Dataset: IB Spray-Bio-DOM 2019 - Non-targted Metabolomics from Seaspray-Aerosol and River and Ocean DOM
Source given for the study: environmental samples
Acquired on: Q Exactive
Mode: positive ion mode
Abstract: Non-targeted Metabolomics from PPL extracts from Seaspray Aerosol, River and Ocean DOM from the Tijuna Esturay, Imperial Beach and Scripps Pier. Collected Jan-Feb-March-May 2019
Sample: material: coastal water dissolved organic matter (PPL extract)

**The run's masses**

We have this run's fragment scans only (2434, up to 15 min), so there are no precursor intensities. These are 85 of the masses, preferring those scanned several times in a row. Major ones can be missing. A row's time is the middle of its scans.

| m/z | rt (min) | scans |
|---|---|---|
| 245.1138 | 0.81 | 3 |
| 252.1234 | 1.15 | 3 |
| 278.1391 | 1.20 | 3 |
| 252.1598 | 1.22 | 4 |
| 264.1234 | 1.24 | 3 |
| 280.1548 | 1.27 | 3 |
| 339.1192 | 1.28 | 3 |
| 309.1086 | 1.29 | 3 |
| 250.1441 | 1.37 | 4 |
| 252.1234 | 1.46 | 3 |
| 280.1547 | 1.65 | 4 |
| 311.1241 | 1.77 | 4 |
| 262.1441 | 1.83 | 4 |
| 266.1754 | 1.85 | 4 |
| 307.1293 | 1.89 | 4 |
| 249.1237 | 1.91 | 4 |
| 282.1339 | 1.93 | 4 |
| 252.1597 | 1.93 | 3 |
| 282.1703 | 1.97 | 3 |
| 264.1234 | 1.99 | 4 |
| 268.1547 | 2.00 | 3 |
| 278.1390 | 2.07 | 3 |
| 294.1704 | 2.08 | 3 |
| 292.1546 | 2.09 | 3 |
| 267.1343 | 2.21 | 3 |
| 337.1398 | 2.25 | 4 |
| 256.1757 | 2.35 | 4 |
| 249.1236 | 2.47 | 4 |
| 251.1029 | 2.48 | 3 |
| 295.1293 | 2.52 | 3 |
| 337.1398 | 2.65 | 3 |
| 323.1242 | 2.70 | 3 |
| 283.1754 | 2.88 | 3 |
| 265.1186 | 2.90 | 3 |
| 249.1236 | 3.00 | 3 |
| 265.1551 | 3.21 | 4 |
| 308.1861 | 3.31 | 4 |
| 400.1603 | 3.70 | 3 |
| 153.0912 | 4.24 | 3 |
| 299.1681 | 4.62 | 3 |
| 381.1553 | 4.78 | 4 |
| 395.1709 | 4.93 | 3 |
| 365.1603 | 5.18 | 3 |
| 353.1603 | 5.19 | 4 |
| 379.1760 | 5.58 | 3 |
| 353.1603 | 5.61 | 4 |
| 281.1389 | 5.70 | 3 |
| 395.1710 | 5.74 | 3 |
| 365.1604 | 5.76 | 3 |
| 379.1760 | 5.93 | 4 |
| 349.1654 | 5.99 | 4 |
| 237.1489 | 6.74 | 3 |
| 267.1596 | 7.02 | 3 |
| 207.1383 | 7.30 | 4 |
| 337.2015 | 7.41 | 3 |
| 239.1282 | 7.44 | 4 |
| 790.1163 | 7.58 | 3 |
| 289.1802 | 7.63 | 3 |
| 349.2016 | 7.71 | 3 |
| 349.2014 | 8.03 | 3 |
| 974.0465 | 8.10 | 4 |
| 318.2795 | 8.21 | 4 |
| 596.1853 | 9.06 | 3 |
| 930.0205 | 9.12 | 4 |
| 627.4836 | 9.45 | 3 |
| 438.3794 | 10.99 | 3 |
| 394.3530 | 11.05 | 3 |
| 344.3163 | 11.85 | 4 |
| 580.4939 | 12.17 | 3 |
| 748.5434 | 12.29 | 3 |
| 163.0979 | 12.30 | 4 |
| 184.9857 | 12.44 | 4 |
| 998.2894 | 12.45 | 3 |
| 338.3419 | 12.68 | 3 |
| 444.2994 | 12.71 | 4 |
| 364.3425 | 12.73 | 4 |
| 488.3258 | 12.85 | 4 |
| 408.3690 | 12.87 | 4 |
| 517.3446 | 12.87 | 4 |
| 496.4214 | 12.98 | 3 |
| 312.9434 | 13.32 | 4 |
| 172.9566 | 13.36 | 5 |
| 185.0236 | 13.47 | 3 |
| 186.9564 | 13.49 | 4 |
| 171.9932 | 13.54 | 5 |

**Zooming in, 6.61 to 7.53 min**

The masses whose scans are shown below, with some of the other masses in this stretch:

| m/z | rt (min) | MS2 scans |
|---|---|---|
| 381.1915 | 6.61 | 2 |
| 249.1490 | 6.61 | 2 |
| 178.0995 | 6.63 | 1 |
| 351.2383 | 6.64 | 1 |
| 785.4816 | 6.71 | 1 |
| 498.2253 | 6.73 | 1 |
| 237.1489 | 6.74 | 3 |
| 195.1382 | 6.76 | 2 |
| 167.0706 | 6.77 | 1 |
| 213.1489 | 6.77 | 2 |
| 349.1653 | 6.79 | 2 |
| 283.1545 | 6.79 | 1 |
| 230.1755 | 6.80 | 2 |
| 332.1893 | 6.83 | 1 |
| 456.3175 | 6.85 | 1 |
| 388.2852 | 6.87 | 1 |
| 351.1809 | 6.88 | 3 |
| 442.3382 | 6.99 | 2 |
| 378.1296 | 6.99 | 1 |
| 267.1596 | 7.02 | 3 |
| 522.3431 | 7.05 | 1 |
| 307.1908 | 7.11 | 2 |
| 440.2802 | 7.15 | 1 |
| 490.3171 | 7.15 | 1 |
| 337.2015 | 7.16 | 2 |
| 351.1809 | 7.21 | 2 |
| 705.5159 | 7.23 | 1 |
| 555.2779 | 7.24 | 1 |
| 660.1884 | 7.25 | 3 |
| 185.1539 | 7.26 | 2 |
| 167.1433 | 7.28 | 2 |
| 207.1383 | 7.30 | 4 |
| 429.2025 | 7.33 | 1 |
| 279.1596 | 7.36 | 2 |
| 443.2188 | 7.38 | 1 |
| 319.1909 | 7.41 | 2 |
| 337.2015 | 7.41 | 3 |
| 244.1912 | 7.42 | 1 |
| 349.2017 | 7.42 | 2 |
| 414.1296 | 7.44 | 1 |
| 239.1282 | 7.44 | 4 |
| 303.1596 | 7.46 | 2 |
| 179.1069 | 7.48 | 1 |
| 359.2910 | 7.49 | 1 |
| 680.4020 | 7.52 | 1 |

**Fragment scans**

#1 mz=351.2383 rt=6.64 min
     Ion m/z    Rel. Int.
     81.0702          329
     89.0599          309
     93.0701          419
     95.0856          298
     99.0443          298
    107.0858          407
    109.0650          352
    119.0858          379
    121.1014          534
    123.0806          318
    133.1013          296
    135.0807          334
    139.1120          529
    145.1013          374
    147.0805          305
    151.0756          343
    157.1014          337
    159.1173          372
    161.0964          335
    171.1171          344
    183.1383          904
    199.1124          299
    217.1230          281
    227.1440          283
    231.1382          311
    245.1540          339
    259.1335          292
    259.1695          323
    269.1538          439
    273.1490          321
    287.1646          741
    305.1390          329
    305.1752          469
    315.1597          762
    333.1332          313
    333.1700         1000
C17H35O7+; most likely C17H34O7 as [M+H]+. No structure assigned.
Peak formulas, by exact mass: 81.0702 C6H9+ | 89.0599 C4H9O2+ | 93.0701 C7H9+ | 95.0856 C7H11+ | 99.0443 C5H7O2+ | 107.0858 C8H11+ | 109.0650 C7H9O+ | 119.0858 C9H11+ | 121.1014 C9H13+ | 123.0806 C8H11O+ | 133.1013 C10H13+ | 135.0807 C9H11O+ | 139.1120 C9H15O+ | 145.1013 C11H13+ | 147.0805 C10H11O+ | 151.0756 C9H11O2+ | 157.1014 C12H13+ | 159.1173 C12H15+ | 161.0964 C11H13O+ | 171.1171 C13H15+ | 183.1383 C11H19O2+

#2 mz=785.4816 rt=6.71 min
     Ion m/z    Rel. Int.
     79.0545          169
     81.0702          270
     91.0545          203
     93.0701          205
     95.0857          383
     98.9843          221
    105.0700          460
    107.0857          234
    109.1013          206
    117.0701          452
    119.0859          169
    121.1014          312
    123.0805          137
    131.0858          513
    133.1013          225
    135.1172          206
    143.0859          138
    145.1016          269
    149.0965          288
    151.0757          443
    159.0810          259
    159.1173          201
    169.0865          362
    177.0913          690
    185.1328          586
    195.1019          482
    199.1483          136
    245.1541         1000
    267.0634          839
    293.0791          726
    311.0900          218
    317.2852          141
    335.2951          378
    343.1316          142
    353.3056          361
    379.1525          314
By mass alone: 169.0865 C9H13O3+, 159.1173 C12H15+, 151.0757 C9H11O2+, 149.0965 C10H13O+, 145.1016 C11H13+, 143.0859 C11H11+, 135.1172 C10H15+, 133.1013 C10H13+, 131.0858 C10H11+, 123.0805 C8H11O+, 121.1014 C9H13+, 119.0859 C9H11+, 117.0701 C9H9+, 109.1013 C8H13+, 107.0857 C8H11+, 105.0700 C8H9+, 95.0857 C7H11+, 93.0701 C7H9+, 91.0545 C7H7+, 81.0702 C6H9+, 79.0545 C6H7+. Often a marker: 91.0545 (benzyl or tropylium); isomers are possible.

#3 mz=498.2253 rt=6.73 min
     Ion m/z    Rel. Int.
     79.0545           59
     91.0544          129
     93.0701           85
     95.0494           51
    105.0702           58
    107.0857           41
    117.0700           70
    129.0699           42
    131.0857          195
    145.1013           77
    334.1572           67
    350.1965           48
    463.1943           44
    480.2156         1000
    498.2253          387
Mass differences fit H2O to 480.2156. By mass alone: 145.1013 C11H13+, 131.0857 C10H11+, 117.0700 C9H9+, 105.0702 C8H9+, 95.0494 C6H7O+, 93.0701 C7H9+, 91.0544 C7H7+, 79.0545 C6H7+. Formula candidates: C29H33NNaO5+, score 0.16.

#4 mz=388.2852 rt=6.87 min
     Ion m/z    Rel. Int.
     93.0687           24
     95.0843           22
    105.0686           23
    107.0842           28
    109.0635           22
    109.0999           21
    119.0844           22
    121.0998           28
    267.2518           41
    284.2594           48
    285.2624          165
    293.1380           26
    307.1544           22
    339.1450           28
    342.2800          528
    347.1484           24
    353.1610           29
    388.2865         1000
C24H38NO3+; most likely C24H37NO3 as [M+H]+. No structure assigned.
Peak formulas, by exact mass: 284.2594 C17H34NO2+ | 342.2800 C23H36NO+ (CH2O2 lost) | 388.2865 C24H38NO3+ precursor

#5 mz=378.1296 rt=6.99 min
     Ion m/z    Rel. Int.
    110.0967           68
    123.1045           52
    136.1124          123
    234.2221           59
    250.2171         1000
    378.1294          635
By mass alone: 136.1124 C9H14N+, 110.0967 C7H12N+.

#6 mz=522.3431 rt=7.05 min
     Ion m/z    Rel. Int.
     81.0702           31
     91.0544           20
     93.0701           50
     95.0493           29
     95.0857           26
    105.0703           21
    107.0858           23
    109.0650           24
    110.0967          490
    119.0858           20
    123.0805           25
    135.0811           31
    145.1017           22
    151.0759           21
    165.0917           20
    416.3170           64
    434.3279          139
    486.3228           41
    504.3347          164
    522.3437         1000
C29H48NO7+; most likely C29H47NO7 as [M+H]+. No structure assigned.
Peak formulas, by exact mass: 81.0702 C6H9+ | 91.0544 C7H7+ | 93.0701 C7H9+ | 95.0493 C6H7O+ | 95.0857 C7H11+ | 105.0703 C8H9+ | 107.0858 C8H11+ | 109.0650 C7H9O+ | 110.0967 C7H12N+ | 119.0858 C9H11+ | 123.0805 C8H11O+ | 135.0811 C9H11O+ | 145.1017 C11H13+ | 151.0759 C9H11O2+ | 165.0917 C10H13O2+ | 416.3170 C26H42NO3+ | 434.3279 C26H44NO4+ (C3H4O3 lost) | 486.3228 C29H44NO5+ (2 H2O lost) | 522.3437 C29H48NO7+ precursor

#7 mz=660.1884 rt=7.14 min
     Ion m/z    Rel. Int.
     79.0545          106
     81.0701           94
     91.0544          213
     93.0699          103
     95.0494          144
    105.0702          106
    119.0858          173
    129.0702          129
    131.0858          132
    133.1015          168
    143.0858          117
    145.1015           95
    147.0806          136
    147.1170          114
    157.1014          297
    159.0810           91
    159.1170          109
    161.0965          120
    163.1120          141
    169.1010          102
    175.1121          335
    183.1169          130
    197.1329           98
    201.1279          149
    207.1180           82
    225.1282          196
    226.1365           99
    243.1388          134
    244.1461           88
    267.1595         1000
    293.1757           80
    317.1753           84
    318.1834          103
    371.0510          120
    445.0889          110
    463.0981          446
By mass alone: 169.1010 C13H13+, 163.1120 C11H15O+, 159.1170 C12H15+, 157.1014 C12H13+, 147.1170 C11H15+, 145.1015 C11H13+, 143.0858 C11H11+, 133.1015 C10H13+, 131.0858 C10H11+, 129.0702 C10H9+, 119.0858 C9H11+, 105.0702 C8H9+, 95.0494 C6H7O+, 93.0699 C7H9+, 91.0544 C7H7+, 81.0701 C6H9+, 79.0545 C6H7+. Often a marker: 91.0544 (benzyl or tropylium); isomers are possible. Formula candidates: C38H30NO10+, score 0.21.

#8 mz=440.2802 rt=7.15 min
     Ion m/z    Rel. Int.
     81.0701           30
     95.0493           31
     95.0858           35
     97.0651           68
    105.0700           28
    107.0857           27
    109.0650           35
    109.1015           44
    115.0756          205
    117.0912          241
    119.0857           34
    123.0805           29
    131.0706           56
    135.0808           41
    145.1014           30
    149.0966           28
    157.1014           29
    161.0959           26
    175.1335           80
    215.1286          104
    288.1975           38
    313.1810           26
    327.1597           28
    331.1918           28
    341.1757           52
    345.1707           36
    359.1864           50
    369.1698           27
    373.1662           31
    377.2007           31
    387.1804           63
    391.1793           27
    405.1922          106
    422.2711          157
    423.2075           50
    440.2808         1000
Best ion formula, uncertain: C27H38NO4+.
Peak formulas, by exact mass: 81.0701 C6H9+ | 95.0493 C6H7O+ | 95.0858 C7H11+ | 97.0651 C6H9O+ | 105.0700 C8H9+ | 107.0857 C8H11+ | 109.0650 C7H9O+ | 109.1015 C8H13+ | 115.0756 C6H11O2+ | 117.0912 C6H13O2+ | 119.0857 C9H11+ | 123.0805 C8H11O+ | 131.0706 C6H11O3+ | 135.0808 C9H11O+ | 145.1014 C11H13+ | 149.0966 C10H13O+ | 157.1014 C12H13+ | 161.0959 C11H13O+ | 175.1335 C9H19O3+ | 215.1286 C11H19O4+ | 313.1810 C20H25O3+ | 327.1597 C20H23O4+ | 331.1918 C20H27O4+ | 341.1757 C21H25O4+ (C6H13N lost) | 440.2808 C27H38NO4+ precursor

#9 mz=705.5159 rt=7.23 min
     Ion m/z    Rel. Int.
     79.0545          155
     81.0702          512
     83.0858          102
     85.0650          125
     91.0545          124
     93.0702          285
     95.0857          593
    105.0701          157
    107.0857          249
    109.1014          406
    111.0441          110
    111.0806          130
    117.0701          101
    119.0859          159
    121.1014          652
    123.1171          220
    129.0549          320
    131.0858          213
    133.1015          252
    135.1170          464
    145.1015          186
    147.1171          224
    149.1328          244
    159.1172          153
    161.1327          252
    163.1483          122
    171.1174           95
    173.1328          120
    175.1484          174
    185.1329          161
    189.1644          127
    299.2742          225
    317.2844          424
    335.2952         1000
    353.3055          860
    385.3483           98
Formula candidates: C38H73O11+, score 0.82. The first would be C38H72O11 as [M+H]+. Assuming C38H73O11+: fragment formulas: 385.3483 C27H45O+, 353.3055 C22H41O3+, 335.2952 C22H39O2+, 317.2844 C22H37O+, 299.2742 C22H35+, 189.1644 C14H21+, 185.1329 C14H17+, 175.1484 C13H19+, 173.1328 C13H17+, 171.1174 C13H15+, 163.1483 C12H19+, 161.1327 C12H17+, 159.1172 C12H15+, 149.1328 C11H17+, 147.1171 C11H15+, 145.1015 C11H13+, 135.1170 C10H15+, 133.1015 C10H13+, 131.0858 C10H11+, 129.0549 C6H9O3+, 123.1171 C9H15+, 121.1014 C9H13+, 119.0859 C9H11+, 117.0701 C9H9+, 111.0806 C7H11O+, 111.0441 C6H7O2+, 109.1014 C8H13+, 107.0857 C8H11+, 105.0701 C8H9+, 95.0857 C7H11+, 93.0702 C7H9+, 91.0545 C7H7+, 85.0650 C5H9O+, 83.0858 C6H11+, 81.0702 C6H9+, 79.0545 C6H7+.

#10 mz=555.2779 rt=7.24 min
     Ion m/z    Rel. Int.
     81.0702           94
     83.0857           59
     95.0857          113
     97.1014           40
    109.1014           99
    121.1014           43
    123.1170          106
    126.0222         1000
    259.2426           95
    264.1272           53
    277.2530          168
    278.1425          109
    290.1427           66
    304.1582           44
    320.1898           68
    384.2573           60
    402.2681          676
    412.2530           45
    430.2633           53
C24H47N2O8S2+; most likely C24H46N2O8S2 as [M+H]+. No structure assigned.
Peak formulas, by exact mass: 81.0702 C6H9+ | 83.0857 C6H11+ | 95.0857 C7H11+ | 97.1014 C7H13+ | 109.1014 C8H13+ | 121.1014 C9H13+ | 123.1170 C9H15+ | 126.0222 C2H8NO3S+ | 259.2426 C19H31+ | 264.1272 C11H22NO4S+ | 277.2530 C19H33O+ | 278.1425 C12H24NO4S+ | 290.1427 C13H24NO4S+ | 304.1582 C14H26NO4S+ | 320.1898 C15H30NO4S+ | 384.2573 C21H38NO3S+ | 402.2681 C21H40NO4S+ | 412.2530 C22H38NO4S+ | 430.2633 C22H40NO5S+

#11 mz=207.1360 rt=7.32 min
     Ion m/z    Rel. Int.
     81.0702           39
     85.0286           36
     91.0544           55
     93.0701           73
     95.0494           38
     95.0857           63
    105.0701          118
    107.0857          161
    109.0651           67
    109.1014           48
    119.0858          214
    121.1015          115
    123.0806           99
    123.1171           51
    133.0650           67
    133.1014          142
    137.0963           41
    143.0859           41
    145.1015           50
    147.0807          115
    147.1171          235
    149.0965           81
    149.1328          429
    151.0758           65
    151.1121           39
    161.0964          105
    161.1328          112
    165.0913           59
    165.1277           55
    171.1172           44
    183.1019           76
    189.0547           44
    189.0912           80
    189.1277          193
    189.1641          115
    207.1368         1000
C11H20NaO2+; most likely C11H20O2 as [M+Na]+. No structure assigned. This ion alone may not settle the call.
Peak formulas, by exact mass: 81.0702 C6H9+ | 85.0286 C4H5O2+ | 91.0544 C7H7+ | 93.0701 C7H9+ | 95.0494 C6H7O+ | 95.0857 C7H11+ | 105.0701 C8H9+ | 107.0857 C8H11+ | 109.0651 C7H9O+ | 109.1014 C8H13+ (C3H7NaO2 lost) | 119.0858 C9H11+ | 121.1015 C9H13+ | 123.0806 C8H11O+ | 123.1171 C9H15+ (C2H5NaO2 lost) | 133.1014 C10H13+ | 137.0963 C9H13O+ | 147.1171 C11H15+ | 149.1328 C11H17+ | 151.1121 C10H15O+ | 165.1277 C11H17O+ | 207.1368 C11H20NaO2+ precursor

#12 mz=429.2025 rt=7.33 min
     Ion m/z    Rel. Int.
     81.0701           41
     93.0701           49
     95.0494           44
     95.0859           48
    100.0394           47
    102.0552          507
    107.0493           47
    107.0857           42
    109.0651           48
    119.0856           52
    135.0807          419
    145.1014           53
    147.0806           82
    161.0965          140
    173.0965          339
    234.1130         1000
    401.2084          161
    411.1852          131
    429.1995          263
C23H29N2O6+; most likely C23H28N2O6 as [M+H]+. No structure assigned.
Ranked candidates for C23H28N2O6 [M+H]+: CC(C)(c1ccc(OCC(O)CNC=O)cc1)c1ccc(OCC2CNC(=O)O2)cc1 (in silico), p=15% | something else, p=85%
Peak formulas, by exact mass: 81.0701 C6H9+ | 93.0701 C7H9+ | 95.0494 C6H7O+ | 95.0859 C7H11+ | 100.0394 C4H6NO2+ | 102.0552 C4H8NO2+ | 107.0493 C7H7O+ | 107.0857 C8H11+ | 109.0651 C7H9O+ | 119.0856 C9H11+ | 135.0807 C9H11O+ | 145.1014 C11H13+ | 147.0806 C10H11O+ | 161.0965 C11H13O+ | 173.0965 C12H13O+ | 234.1130 C13H16NO3+ | 401.2084 C22H29N2O5+ (CO lost) | 429.1995 C23H29N2O6+ precursor

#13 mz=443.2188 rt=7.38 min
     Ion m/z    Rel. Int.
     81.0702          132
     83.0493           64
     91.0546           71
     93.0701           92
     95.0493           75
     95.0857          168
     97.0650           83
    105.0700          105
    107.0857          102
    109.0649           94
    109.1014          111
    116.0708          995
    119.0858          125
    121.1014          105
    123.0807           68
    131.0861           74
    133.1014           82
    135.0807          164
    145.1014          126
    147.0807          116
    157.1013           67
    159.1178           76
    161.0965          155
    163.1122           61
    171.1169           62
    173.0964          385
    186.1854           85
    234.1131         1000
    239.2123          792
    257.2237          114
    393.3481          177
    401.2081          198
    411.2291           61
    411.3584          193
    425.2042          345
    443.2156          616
Mass differences fit C2H2O to 401.2081. Formula candidates: C24H31N2O6+, score 0.66. The first would be C24H30N2O6 as [M+H]+. Assuming C24H31N2O6+: fragment formulas: 401.2081 C22H29N2O5+, 234.1131 C13H16NO3+, 186.1854 C11H24NO+, 173.0964 C12H13O+, 171.1169 C13H15+, 163.1122 C11H15O+, 161.0965 C11H13O+, 159.1178 C12H15+, 157.1013 C12H13+, 147.0807 C10H11O+, 145.1014 C11H13+, 135.0807 C9H11O+, 133.1014 C10H13+, 131.0861 C10H11+, 123.0807 C8H11O+, 121.1014 C9H13+, 119.0858 C9H11+, 116.0708 C5H10NO2+, 109.1014 C8H13+, 109.0649 C7H9O+, 107.0857 C8H11+, 105.0700 C8H9+, 97.0650 C6H9O+, 95.0857 C7H11+, 95.0493 C6H7O+, 93.0701 C7H9+, 91.0546 C7H7+, 83.0493 C5H7O+, 81.0702 C6H9+.

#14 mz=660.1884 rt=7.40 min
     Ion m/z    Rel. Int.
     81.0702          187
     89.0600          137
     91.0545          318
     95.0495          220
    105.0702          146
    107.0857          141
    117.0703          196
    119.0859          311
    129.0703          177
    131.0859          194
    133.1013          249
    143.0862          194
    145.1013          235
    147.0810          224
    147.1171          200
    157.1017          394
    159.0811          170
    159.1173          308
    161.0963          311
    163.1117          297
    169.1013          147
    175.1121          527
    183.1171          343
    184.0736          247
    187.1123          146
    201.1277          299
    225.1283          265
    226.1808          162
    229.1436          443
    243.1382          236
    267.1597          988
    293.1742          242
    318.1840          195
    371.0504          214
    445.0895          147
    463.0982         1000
By mass alone: 169.1013 C13H13+, 163.1117 C11H15O+, 159.1173 C12H15+, 157.1017 C12H13+, 147.1171 C11H15+, 145.1013 C11H13+, 143.0862 C11H11+, 133.1013 C10H13+, 131.0859 C10H11+, 129.0703 C10H9+, 119.0859 C9H11+, 117.0703 C9H9+, 107.0857 C8H11+, 105.0702 C8H9+, 95.0495 C6H7O+, 91.0545 C7H7+, 89.0600 C4H9O2+, 81.0702 C6H9+. Often a marker: 91.0545 (benzyl or tropylium); isomers are possible. Formula candidates: C38H30NO10+, score 0.16.

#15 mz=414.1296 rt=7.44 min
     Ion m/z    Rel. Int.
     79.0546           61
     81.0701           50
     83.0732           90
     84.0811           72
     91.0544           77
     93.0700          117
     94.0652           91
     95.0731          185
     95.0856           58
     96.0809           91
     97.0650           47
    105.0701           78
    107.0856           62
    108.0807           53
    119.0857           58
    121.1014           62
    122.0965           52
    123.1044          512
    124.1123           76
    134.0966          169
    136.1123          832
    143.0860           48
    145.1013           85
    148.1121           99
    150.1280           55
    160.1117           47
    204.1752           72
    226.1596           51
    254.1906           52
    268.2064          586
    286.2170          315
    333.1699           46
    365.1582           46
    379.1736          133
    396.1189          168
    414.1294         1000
Mass differences fit H2O to 396.1189. By mass alone: 150.1280 C10H16N+, 148.1121 C10H14N+, 145.1013 C11H13+, 143.0860 C11H11+, 136.1123 C9H14N+, 134.0966 C9H12N+, 124.1123 C8H14N+, 122.0965 C8H12N+, 121.1014 C9H13+, 119.0857 C9H11+, 108.0807 C7H10N+, 107.0856 C8H11+, 105.0701 C8H9+, 97.0650 C6H9O+, 96.0809 C6H10N+, 95.0856 C7H11+, 94.0652 C6H8N+, 93.0700 C7H9+, 91.0544 C7H7+, 84.0811 C5H10N+, 81.0701 C6H9+, 79.0546 C6H7+.

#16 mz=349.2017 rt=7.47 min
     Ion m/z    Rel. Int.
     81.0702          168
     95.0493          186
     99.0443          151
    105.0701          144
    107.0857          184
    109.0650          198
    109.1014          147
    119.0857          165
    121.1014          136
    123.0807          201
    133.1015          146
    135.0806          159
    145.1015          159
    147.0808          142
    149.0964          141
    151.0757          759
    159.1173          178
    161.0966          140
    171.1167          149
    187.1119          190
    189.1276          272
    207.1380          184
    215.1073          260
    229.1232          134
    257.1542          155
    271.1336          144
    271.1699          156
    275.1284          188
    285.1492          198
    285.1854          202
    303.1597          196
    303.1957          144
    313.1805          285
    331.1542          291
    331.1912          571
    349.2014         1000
C20H29O5+; most likely C20H28O5 as [M+H]+. No structure assigned.
Peak formulas, by exact mass: 81.0702 C6H9+ | 95.0493 C6H7O+ | 99.0443 C5H7O2+ | 105.0701 C8H9+ | 107.0857 C8H11+ | 109.0650 C7H9O+ | 109.1014 C8H13+ | 119.0857 C9H11+ | 121.1014 C9H13+ | 123.0807 C8H11O+ | 133.1015 C10H13+ | 135.0806 C9H11O+ | 145.1015 C11H13+ | 147.0808 C10H11O+ | 149.0964 C10H13O+ | 151.0757 C9H11O2+ | 159.1173 C12H15+ | 161.0966 C11H13O+ | 171.1167 C13H15+ | 187.1119 C13H15O+ | 189.1276 C13H17O+ | 207.1380 C13H19O2+ | 215.1073 C14H15O2+ | 229.1232 C15H17O2+ | 257.1542 C17H21O2+ (C3H8O3 lost) | 271.1336 C17H19O3+ | 271.1699 C18H23O2+ (C2H6O3 lost) | 275.1284 C16H19O4+ (C4H10O lost) | 285.1492 C18H21O3+ | 285.1854 C19H25O2+ (CH2O2 + H2O lost) | 303.1597 C18H23O4+ (C2H6O lost) | 303.1957 C19H27O3+ (CH2O2 lost) | 313.1805 C20H25O3+ (2 H2O lost) | 331.1912 C20H27O4+ (H2O lost) | 349.2014 C20H29O5+ precursor

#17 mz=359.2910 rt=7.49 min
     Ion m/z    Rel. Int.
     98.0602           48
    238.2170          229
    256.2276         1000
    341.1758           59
Formula candidates: C19H39N2O4+, score 0.54. The first would be C19H38N2O4 as [M+H]+. Assuming C19H39N2O4+: assigned product ions: 256.2276 C15H30NO2+, 238.2170 C15H28NO+, 98.0602 C5H8NO+.

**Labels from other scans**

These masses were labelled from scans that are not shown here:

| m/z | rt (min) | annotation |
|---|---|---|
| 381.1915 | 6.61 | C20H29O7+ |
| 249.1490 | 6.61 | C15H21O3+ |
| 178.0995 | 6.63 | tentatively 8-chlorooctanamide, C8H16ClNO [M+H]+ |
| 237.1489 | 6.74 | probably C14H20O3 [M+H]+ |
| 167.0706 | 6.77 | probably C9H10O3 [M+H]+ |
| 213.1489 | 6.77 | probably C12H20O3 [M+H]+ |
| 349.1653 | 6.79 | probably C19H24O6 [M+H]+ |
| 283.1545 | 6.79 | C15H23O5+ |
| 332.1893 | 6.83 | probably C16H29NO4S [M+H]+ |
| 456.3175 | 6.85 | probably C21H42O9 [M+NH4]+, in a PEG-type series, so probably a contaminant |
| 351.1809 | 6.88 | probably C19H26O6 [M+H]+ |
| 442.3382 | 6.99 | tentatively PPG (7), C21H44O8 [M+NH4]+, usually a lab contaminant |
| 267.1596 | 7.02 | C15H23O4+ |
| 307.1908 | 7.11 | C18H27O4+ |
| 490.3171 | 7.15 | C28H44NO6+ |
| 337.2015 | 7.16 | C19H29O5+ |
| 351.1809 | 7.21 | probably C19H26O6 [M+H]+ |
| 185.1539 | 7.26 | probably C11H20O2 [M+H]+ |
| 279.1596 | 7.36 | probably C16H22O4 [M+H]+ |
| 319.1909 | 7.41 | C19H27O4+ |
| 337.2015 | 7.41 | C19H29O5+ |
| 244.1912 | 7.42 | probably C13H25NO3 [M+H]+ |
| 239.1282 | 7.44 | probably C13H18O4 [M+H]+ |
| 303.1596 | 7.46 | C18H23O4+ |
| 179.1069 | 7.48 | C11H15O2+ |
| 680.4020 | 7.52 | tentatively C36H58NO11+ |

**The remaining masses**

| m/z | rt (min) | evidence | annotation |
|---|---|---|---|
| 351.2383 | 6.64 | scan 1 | probably C17H34O7 [M+H]+ |
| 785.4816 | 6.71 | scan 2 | unknown |
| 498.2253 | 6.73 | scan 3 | unknown |
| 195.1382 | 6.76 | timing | probably [M+H-H2O]+ of the molecule that gives 213.1489 (C12H20O3) |
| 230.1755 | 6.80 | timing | probably [M+NH4]+ of the molecule that gives 213.1489 (C12H20O3) |
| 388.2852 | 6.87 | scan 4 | probably C24H37NO3 [M+H]+ |
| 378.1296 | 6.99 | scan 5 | unknown |
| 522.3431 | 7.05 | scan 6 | probably C29H47NO7 [M+H]+ |
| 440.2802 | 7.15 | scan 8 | tentatively C27H38NO4+ |
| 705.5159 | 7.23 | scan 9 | unknown |
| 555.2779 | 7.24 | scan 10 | probably C24H46N2O8S2 [M+H]+ |
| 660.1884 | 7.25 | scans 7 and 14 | unknown |
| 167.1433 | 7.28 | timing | probably [M+H-H2O]+ of the molecule that gives 185.1539 (C11H20O2) |
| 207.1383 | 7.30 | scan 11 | probably C11H20O2 [M+Na]+ |
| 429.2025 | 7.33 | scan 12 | probably C23H28N2O6 [M+H]+ |
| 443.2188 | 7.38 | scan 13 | unknown |
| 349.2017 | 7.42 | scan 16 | probably C20H28O5 [M+H]+ |
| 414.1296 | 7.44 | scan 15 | unknown |
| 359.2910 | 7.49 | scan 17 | unknown |

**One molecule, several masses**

- At 6.77 min, 3 masses probably come from one molecule, C12H20O3: 213.1489 [M+H]+, 230.1755 [M+NH4]+ and 195.1382 [M+H-H2O]+.
- At 7.26 min, 2 masses probably come from one molecule, C11H20O2: 185.1539 [M+H]+ and 167.1433 [M+H-H2O]+.